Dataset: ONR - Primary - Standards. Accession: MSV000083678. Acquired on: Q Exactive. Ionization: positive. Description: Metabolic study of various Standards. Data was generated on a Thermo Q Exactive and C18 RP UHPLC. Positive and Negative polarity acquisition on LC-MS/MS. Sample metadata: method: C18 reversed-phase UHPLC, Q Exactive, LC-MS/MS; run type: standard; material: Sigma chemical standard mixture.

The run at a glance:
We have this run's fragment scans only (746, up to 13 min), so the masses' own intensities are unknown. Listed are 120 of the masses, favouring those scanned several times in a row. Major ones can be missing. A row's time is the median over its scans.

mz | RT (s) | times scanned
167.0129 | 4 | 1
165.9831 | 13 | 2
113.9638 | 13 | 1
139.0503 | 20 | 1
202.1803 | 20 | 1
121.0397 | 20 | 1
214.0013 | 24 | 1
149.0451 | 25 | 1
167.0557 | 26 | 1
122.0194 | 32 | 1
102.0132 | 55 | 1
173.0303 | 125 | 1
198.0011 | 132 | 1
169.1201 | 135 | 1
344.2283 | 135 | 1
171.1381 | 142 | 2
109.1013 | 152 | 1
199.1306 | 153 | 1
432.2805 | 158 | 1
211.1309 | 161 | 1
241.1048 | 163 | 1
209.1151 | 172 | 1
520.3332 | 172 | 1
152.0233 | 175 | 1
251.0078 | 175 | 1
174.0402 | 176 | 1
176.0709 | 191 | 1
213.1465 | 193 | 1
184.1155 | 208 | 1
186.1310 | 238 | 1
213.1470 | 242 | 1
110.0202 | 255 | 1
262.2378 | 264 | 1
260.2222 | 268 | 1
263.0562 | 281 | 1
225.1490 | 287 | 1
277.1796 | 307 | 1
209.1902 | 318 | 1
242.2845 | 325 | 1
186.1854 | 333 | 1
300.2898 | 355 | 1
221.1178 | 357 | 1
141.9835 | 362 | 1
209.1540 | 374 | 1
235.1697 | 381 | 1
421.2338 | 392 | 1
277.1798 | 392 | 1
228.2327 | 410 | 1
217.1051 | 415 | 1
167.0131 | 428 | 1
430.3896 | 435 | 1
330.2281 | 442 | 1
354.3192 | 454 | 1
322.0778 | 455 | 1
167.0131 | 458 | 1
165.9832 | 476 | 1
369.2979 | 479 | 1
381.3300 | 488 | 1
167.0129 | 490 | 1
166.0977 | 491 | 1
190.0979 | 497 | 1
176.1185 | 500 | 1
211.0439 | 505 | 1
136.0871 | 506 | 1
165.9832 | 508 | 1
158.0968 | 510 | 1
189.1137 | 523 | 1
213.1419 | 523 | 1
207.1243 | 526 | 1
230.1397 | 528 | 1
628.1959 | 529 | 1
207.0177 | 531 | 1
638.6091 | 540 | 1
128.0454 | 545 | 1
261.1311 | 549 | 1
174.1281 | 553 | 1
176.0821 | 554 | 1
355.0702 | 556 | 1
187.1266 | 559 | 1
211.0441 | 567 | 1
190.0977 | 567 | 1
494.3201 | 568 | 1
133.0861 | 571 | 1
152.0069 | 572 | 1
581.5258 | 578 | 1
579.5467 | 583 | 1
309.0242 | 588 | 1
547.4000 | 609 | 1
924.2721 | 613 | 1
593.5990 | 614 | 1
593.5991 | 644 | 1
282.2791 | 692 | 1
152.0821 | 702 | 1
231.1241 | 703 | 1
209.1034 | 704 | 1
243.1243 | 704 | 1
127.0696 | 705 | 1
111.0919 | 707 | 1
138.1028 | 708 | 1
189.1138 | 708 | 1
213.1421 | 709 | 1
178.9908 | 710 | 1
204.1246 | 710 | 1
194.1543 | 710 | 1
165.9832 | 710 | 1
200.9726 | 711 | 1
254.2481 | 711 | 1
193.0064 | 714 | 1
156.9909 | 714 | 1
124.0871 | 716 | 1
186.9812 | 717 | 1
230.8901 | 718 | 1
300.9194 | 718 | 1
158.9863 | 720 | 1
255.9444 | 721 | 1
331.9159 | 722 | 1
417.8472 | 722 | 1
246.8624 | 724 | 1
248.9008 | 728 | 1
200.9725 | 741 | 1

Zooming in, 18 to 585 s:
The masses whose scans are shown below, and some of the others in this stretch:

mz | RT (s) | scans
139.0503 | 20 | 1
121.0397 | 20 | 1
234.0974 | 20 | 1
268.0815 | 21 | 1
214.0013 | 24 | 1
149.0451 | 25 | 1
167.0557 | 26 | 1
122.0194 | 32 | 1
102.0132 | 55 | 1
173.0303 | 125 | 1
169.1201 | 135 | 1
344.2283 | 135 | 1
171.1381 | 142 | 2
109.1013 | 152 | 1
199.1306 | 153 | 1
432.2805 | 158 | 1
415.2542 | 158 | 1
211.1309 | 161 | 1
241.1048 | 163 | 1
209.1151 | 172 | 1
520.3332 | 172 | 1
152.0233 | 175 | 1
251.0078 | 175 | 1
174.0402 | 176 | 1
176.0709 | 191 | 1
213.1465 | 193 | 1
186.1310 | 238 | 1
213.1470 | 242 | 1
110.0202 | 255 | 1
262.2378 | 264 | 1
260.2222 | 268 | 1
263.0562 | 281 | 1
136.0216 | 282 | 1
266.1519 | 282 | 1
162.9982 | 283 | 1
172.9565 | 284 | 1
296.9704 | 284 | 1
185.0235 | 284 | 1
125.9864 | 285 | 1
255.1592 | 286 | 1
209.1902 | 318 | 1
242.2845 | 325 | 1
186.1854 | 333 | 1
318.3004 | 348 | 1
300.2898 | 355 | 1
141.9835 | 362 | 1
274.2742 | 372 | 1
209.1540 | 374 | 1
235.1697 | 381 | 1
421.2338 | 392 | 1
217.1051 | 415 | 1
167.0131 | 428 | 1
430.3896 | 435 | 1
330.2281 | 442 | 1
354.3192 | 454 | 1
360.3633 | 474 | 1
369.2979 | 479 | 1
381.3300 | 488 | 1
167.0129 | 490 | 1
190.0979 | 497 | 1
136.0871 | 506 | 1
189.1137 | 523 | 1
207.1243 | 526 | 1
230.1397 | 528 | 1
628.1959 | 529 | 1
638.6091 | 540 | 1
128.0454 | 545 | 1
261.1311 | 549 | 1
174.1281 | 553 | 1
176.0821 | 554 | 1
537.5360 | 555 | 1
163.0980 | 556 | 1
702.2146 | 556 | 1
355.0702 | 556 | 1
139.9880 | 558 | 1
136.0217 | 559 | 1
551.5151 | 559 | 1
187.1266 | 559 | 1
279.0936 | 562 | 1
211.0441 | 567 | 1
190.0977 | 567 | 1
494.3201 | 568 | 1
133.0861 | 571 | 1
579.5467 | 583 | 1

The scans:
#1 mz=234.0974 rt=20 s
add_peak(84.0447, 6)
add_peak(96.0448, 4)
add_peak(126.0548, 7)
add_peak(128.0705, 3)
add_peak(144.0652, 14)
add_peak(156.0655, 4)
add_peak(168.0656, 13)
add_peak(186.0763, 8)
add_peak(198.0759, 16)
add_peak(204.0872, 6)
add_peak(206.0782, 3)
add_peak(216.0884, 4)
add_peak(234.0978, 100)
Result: The ion is C9H16NO6+. Confidence 1.00.
Assigned peaks: 84.0447: C4H6NO+ (C5H10O5 lost) | 96.0448: C5H6NO+ (C4H10O5 lost) | 126.0548: C6H8NO2+ (C3H8O4 lost) | 128.0705: C6H10NO2+ (C3H6O4 lost) | 144.0652: C6H10NO3+ (C3H6O3 lost) | 156.0655: C7H10NO3+ (C2H6O3 lost) | 168.0656: C8H10NO3+ | 186.0763: C8H12NO4+ (CH4O2 lost) | 198.0759: C9H12NO4+ (2 H2O lost) | 204.0872: C8H14NO5+ (CH2O lost) | 234.0978: C9H16NO6+ (precursor)

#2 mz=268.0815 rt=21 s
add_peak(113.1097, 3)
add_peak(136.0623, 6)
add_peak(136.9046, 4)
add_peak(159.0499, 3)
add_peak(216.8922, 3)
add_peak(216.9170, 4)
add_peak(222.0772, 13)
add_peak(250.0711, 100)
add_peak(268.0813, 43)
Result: The ion is C12H14NO6+. Confidence 0.91.
Chance of each structure for C12H13NO6 [M+H]+: O=C(O)CCc1cc(O)c2n(c1=O)C(C(=O)O)CC2: 0.42 | something else: 0.58
Assigned peaks: 222.0772: C11H12NO4+ (CH2O2 lost) | 250.0711: C12H12NO5+ (H2O lost) | 268.0813: C12H14NO6+ (precursor)

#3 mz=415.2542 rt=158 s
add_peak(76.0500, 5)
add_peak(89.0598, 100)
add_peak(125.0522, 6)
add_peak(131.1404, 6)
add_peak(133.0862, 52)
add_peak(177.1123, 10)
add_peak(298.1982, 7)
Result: Best structure, with high confidence: Nonaethylene glycol, OCCOCCOCCOCCOCCOCCOCCOCCOCCO (C18H38O10, [M+H]+). Confidence 0.91.
Chance of each structure for C18H38O10 [M+H]+: Nonaethylene glycol, OCCOCCOCCOCCOCCOCCOCCOCCOCCO: 0.91 | something else: 0.09
Assigned peaks: 89.0598: C4H9O2+ | 133.0862: C6H13O3+ | 177.1123: C8H17O4+

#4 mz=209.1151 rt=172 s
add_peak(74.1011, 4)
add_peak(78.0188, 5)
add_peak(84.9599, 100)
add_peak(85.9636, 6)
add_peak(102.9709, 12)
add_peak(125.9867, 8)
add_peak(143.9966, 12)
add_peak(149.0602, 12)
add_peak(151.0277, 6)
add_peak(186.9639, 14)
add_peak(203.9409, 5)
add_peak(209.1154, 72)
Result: Ion formula probably C10H18NaO3+. This spectrum alone may not be enough to confirm it. Much of the strong signal is not assigned to this ion.

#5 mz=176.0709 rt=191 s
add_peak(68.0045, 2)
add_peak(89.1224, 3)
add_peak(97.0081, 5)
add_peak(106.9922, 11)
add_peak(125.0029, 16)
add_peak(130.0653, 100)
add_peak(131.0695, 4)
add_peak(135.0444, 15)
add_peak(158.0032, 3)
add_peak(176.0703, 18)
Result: Likely formula C10H9NO2 ([M+H]+, ion C10H10NO2+). Confidence 0.98. Class: Indoles and derivatives.
Chance of each structure for C10H9NO2 [M+H]+: Indole-3-acetic acid, O=C(O)Cc1c[nH]c2ccccc12: 0.49 | something else: 0.51
Assigned peaks: 130.0653: C9H8N+ (CH2O2 lost) | 135.0444: C8H7O2+ (C2H3N lost) | 176.0703: C10H10NO2+ (precursor)

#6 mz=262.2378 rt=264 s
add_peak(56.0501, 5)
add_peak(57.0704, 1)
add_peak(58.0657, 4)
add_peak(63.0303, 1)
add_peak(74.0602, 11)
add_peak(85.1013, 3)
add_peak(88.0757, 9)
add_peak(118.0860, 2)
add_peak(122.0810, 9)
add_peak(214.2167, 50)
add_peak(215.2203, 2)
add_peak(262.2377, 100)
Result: The ion is C14H32NO3+. Confidence 0.98.
Assigned peaks: 56.0501: C3H6N+ | 58.0657: C3H8N+ | 74.0602: C3H8NO+ (C11H24O2 lost) | 85.1013: C6H13+ (C8H19NO3 lost) | 88.0757: C4H10NO+ (C10H22O2 lost) | 122.0810: C4H12NO3+ (C10H20 lost) | 214.2167: C13H28NO+ (CH4O2 lost) | 262.2377: C14H32NO3+ (precursor)

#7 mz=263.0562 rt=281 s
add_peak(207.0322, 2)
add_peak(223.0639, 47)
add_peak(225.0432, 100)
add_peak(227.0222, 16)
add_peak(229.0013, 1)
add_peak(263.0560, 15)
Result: Reads as siloxane background ion. Confidence 0.95.

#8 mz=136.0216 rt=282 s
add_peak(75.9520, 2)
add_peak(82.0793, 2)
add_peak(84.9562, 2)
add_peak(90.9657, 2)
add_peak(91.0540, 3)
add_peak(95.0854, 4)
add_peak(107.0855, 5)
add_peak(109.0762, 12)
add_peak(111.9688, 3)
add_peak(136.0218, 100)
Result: Reads as inorganic or metal-containing ion. This scan alone may not settle the call. Confidence 0.78.

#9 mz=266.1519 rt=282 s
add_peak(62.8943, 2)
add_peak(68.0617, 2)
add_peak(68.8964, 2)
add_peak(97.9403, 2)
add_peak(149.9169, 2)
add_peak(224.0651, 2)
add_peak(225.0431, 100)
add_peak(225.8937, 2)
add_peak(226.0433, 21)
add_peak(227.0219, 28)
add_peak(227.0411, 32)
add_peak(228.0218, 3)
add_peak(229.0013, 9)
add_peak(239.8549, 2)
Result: Reads as siloxane background ion. Confidence 0.95.

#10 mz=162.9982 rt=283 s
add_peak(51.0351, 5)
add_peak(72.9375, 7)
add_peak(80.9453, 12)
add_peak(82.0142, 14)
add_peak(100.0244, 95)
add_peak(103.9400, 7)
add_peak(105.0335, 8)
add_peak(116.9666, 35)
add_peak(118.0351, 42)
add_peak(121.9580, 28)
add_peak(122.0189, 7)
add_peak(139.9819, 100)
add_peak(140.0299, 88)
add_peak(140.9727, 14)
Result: Reads as inorganic or metal-containing ion. This scan alone may not settle the call. Confidence 0.78.

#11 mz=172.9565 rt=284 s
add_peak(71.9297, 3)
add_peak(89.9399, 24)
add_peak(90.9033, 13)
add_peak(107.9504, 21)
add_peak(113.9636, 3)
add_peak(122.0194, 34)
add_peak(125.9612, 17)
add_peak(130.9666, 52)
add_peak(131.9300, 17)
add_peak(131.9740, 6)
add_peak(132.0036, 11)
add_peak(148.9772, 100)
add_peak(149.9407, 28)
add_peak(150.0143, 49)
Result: Reads as inorganic or metal-containing ion. Confidence 0.80.

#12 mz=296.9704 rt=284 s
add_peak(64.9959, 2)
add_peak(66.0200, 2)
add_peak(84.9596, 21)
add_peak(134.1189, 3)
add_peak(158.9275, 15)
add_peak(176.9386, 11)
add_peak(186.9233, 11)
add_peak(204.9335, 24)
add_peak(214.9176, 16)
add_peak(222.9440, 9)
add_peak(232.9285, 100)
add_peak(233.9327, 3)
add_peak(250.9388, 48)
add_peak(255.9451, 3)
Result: Reads as inorganic or metal-containing ion. Confidence 0.80.

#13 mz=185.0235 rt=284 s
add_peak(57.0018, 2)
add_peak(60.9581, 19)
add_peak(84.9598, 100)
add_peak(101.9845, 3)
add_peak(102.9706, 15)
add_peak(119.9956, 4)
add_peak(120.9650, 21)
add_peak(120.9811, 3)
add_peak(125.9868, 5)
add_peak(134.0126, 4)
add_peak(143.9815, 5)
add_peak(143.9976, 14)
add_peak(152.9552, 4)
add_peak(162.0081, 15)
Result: Likely calcium adduct ion: CaC5H9N2O3+. Confidence 0.93.

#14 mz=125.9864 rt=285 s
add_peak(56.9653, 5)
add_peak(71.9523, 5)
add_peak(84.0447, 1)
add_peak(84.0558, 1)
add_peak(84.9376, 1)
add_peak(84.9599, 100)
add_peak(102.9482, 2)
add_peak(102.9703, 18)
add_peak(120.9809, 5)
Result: Likely calcium adduct ion: CaC3H4NO2+. Confidence 0.65.

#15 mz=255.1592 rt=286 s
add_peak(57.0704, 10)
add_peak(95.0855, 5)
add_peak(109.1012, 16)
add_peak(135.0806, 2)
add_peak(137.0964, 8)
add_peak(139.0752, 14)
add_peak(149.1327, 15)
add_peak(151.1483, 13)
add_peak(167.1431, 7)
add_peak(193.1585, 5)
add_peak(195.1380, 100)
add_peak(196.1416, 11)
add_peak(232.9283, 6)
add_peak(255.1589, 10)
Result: Likely formula C14H22O4 ([M+H]+, ion C14H23O4+). Confidence 0.90.
Assigned peaks: 57.0704: C4H9+ (C10H14O4 lost) | 95.0855: C7H11+ (C7H12O4 lost) | 109.1012: C8H13+ (C6H10O4 lost) | 137.0964: C9H13O+ (C5H10O3 lost) | 139.0752: C8H11O2+ (C6H12O2 lost) | 149.1327: C11H17+ (C3H6O4 lost) | 151.1483: C11H19+ (C3H4O4 lost) | 167.1431: C11H19O+ (C3H4O3 lost) | 193.1585: C13H21O+ (CH2O3 lost) | 195.1380: C12H19O2+ (C2H4O2 lost) | 255.1589: C14H23O4+ (precursor)

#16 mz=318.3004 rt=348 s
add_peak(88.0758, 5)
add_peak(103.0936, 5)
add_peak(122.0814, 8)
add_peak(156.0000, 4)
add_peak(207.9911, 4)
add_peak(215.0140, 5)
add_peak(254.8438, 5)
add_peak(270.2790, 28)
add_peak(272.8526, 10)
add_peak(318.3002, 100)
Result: Ion formula probably C18H40NO3+. Confidence 0.66.
Assigned peaks: 88.0758: C4H10NO+ | 122.0814: C4H12NO3+ (C14H28 lost) | 270.2790: C17H36NO+ (CH4O2 lost) | 318.3002: C18H40NO3+ (precursor)

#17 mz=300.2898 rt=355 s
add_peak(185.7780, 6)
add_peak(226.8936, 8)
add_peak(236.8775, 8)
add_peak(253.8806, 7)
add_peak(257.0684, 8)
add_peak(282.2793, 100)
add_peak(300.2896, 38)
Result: Tentatively the lipid SPB 18:1;O2 (C18H37NO2, [M+H]+). Confidence 0.61.
Assigned peaks: 282.2793: C18H36NO+ (H2O lost) | 300.2896: C18H38NO2+ (precursor)

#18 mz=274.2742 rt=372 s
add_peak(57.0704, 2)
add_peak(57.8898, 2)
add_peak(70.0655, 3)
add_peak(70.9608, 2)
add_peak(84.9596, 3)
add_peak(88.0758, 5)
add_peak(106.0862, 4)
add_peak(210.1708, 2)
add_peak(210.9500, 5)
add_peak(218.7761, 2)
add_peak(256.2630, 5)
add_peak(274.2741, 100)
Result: The ion is C16H36NO2+. Confidence 1.00.
Assigned peaks: 57.0704: C4H9+ | 256.2630: C16H34NO+ (H2O lost) | 274.2741: C16H36NO2+ (precursor)

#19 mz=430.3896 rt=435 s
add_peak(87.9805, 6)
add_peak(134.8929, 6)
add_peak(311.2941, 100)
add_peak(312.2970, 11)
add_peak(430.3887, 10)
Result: The ion is C25H52NO4+. Confidence 0.94.
Assigned peaks: 311.2941: C20H39O2+ (C5H13NO2 lost) | 430.3887: C25H52NO4+ (precursor)

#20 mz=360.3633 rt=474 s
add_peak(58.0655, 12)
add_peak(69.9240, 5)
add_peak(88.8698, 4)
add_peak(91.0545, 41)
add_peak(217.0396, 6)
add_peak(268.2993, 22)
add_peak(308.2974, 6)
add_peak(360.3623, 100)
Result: Cetalkonium, CCCCCCCCCCCCCCCC[N+](C)(C)Cc1ccccc1 or a close isomer (C25H46N, [M]+). Confidence 0.95. Class: Benzene and substituted derivatives.
Assigned peaks: 58.0655: C3H8N+ | 91.0545: C7H7+ | 268.2993: C18H38N+ (C7H8 lost) | 360.3623: C25H46N+ (precursor)

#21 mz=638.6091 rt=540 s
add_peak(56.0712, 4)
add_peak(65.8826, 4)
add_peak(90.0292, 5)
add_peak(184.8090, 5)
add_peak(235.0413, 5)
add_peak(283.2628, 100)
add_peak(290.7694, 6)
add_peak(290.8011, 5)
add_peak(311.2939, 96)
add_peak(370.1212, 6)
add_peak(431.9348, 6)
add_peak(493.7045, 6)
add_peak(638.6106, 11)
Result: The ion is C40H80NO4+. Confidence 0.90.
Assigned peaks: 283.2628: C18H35O2+ | 311.2939: C20H39O2+ | 638.6106: C40H80NO4+ (precursor)

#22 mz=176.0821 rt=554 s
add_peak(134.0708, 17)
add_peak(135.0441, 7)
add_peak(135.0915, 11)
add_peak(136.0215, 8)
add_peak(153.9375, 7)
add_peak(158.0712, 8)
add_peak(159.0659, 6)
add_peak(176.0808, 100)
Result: Likely formula C9H9N3O ([M+H]+, ion C9H10N3O+).

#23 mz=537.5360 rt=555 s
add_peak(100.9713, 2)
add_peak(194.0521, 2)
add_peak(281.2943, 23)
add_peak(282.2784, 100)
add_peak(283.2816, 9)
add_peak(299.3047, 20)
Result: [M+H]+ of C34H68N2O2; a weak lead is N-[2-(hexadecanoylamino)ethyl]hexadecanamide, CCCCCCCCCCCCCCCC(=O)NCCNC(=O)CCCCCCCCCCCCCCC or something close to it. Confidence 0.68.
Assigned peaks: 281.2943: C18H37N2+ | 282.2784: C18H36NO+ | 299.3047: C18H39N2O+

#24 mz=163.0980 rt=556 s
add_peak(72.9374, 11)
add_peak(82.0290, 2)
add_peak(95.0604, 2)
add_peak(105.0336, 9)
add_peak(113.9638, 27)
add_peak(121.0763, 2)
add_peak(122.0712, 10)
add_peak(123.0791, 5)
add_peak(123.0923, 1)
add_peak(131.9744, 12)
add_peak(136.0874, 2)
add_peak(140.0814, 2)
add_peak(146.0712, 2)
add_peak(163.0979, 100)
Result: Ion formula probably C8H11N4+. This spectrum alone may not be enough to confirm it.

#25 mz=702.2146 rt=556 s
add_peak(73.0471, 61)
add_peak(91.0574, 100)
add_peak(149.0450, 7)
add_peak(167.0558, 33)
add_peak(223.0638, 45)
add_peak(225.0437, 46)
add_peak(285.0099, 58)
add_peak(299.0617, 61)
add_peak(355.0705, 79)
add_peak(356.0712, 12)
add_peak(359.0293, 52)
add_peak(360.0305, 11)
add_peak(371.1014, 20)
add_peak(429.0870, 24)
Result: Reads as siloxane background ion. Confidence 0.95.

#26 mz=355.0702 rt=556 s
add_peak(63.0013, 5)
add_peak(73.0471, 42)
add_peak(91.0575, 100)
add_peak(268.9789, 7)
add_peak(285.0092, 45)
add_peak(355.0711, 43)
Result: Reads as siloxane background ion. Confidence 0.95.

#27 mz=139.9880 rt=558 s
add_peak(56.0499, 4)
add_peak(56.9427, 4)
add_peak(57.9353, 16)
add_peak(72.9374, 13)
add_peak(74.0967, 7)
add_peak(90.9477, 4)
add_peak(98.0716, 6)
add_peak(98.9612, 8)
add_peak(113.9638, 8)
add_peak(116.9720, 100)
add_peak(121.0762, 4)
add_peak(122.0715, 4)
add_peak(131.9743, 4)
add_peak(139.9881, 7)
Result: Likely nickel adduct ion: NiC4H6N2+. Confidence 0.60.

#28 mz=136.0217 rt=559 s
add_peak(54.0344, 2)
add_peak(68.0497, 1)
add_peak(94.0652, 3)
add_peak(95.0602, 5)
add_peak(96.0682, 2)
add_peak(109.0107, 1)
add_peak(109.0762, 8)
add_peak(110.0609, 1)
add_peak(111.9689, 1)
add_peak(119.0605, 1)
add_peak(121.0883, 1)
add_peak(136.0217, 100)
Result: Ion formula probably C7H6NS+.

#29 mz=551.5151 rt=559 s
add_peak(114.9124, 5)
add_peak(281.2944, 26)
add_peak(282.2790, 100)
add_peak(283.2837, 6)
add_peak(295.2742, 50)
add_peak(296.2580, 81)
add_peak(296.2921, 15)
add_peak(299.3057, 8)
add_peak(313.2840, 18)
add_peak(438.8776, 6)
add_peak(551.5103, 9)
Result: Ion formula probably C34H67N2O3+. Confidence 0.84.
Assigned peaks: 281.2944: C18H37N2+ | 282.2790: C18H36NO+ | 295.2742: C18H35N2O+ | 296.2580: C18H34NO2+ | 299.3057: C18H39N2O+ | 313.2840: C18H37N2O2+ | 551.5103: C34H67N2O3+ (precursor)

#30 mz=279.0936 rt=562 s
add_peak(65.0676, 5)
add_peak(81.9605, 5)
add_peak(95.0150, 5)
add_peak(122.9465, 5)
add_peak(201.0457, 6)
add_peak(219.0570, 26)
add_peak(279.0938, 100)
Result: Ion formula probably C18H16OP+.

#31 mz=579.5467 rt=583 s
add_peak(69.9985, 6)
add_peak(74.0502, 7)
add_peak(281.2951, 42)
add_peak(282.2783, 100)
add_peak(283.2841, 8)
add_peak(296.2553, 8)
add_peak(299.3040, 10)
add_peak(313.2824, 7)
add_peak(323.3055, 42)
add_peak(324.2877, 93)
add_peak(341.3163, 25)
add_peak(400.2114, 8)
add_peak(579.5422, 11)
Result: Likely formula C36H70N2O3 ([M+H]+, ion C36H71N2O3+). This scan alone may not settle the call. Confidence 0.78.
Chance of each structure for C36H70N2O3 [M+H]+: CCCCCCCCCCCCCCCC(=O)NCCN(C(C)=O)C(=O)CCCCCCCCCCCCCCC (in silico): 0.10 | something else: 0.90
Assigned peaks: 281.2951: C18H37N2+ | 282.2783: C18H36NO+ | 323.3055: C20H39N2O+ | 341.3163: C20H41N2O2+ | 579.5422: C36H71N2O3+ (precursor)

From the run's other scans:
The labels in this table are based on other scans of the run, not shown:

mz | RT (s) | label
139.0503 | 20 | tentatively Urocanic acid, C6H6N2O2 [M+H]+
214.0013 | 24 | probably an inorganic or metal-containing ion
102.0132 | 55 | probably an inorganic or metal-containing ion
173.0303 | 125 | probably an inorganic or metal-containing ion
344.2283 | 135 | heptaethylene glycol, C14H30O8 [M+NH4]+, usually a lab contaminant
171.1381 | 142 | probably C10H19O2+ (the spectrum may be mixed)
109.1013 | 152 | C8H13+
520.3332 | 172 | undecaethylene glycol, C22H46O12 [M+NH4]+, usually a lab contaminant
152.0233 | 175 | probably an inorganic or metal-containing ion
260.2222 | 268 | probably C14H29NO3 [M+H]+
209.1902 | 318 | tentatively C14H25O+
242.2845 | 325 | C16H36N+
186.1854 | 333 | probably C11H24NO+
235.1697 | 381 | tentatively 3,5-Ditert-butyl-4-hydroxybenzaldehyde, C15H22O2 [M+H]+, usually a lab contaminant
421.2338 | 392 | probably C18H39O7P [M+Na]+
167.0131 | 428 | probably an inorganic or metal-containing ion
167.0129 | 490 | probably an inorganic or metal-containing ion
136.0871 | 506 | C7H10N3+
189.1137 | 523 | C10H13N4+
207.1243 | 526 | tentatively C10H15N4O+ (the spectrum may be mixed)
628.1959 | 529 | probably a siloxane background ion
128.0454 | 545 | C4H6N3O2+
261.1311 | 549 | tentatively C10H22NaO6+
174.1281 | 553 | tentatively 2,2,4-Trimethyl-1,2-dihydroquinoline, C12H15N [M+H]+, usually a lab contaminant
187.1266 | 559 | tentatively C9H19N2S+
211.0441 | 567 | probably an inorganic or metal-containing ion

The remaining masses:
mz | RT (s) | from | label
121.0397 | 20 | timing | probably [M+H-H2O]+ of the molecule that gives 139.0503 (tentatively Urocanic acid)
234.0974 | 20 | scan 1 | C9H16NO6+
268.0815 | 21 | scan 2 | C12H14NO6+
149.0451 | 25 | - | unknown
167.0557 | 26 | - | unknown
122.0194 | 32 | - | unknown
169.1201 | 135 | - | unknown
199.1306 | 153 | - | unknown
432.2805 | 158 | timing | probably [M+NH4]+ of the molecule that gives 415.2542 (Nonaethylene glycol), usually a lab contaminant
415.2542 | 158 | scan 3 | Nonaethylene glycol, C18H38O10 [M+H]+, usually a lab contaminant
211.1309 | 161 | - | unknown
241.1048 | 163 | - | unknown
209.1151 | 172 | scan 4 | tentatively C10H18NaO3+ (the spectrum may be mixed)
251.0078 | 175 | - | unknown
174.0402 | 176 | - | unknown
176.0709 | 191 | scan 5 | probably C10H9NO2 [M+H]+
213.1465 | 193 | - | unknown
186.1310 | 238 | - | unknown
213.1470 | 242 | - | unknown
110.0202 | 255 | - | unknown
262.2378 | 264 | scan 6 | C14H32NO3+
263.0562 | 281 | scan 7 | probably a siloxane background ion
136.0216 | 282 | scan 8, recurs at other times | probably an inorganic or metal-containing ion (perhaps background, or a peak's tail)
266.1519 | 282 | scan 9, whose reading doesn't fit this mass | unknown
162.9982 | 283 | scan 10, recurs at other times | probably an inorganic or metal-containing ion (perhaps background, or a peak's tail)
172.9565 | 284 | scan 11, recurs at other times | probably an inorganic or metal-containing ion (perhaps background, or a peak's tail)
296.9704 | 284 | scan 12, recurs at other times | probably an inorganic or metal-containing ion (perhaps background, or a peak's tail)
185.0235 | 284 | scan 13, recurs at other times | probably a calcium adduct ion (perhaps background, or a peak's tail)
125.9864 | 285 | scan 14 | probably a calcium adduct ion
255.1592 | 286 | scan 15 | probably C14H22O4 [M+H]+
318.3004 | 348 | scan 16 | tentatively C18H40NO3+
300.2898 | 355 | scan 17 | tentatively SPB 18:1;O2, C18H37NO2 [M+H]+
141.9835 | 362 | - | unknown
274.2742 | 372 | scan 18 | C16H36NO2+
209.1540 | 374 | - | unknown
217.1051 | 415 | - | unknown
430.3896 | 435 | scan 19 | C25H52NO4+
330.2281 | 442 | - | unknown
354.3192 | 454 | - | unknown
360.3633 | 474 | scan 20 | Cetalkonium or an isomer, C25H46N [M]+, usually a lab contaminant
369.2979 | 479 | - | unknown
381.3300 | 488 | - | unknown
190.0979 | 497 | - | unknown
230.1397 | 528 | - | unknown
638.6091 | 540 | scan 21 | C40H80NO4+
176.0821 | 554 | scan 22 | probably C9H9N3O [M+H]+
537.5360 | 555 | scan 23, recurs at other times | tentatively N-[2-(hexadecanoylamino)ethyl]hexadecanamide or an isomer, C34H68N2O2 [M+H]+, usually a lab contaminant (perhaps background, or a peak's tail)
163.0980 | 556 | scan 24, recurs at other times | tentatively C8H11N4+ (perhaps background, or a peak's tail)
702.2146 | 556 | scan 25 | probably a siloxane background ion
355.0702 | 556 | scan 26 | probably a siloxane background ion
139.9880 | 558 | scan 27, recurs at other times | probably a nickel adduct ion (perhaps background, or a peak's tail)
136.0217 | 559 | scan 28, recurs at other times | tentatively C7H6NS+ (perhaps background, or a peak's tail)
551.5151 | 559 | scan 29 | tentatively C34H67N2O3+
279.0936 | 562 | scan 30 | tentatively C18H16OP+
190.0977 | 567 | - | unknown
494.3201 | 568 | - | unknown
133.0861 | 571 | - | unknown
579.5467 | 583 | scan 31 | probably C36H70N2O3 [M+H]+

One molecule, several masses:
- At 20 s, 2 masses probably come from one molecule, tentatively Urocanic acid (C6H6N2O2): 139.0503 [M+H]+ and 121.0397 [M+H-H2O]+.
- At 158 s, 2 masses probably come from one molecule, Nonaethylene glycol (C18H38O10), usually a lab contaminant: 415.2542 [M+H]+ and 432.2805 [M+NH4]+.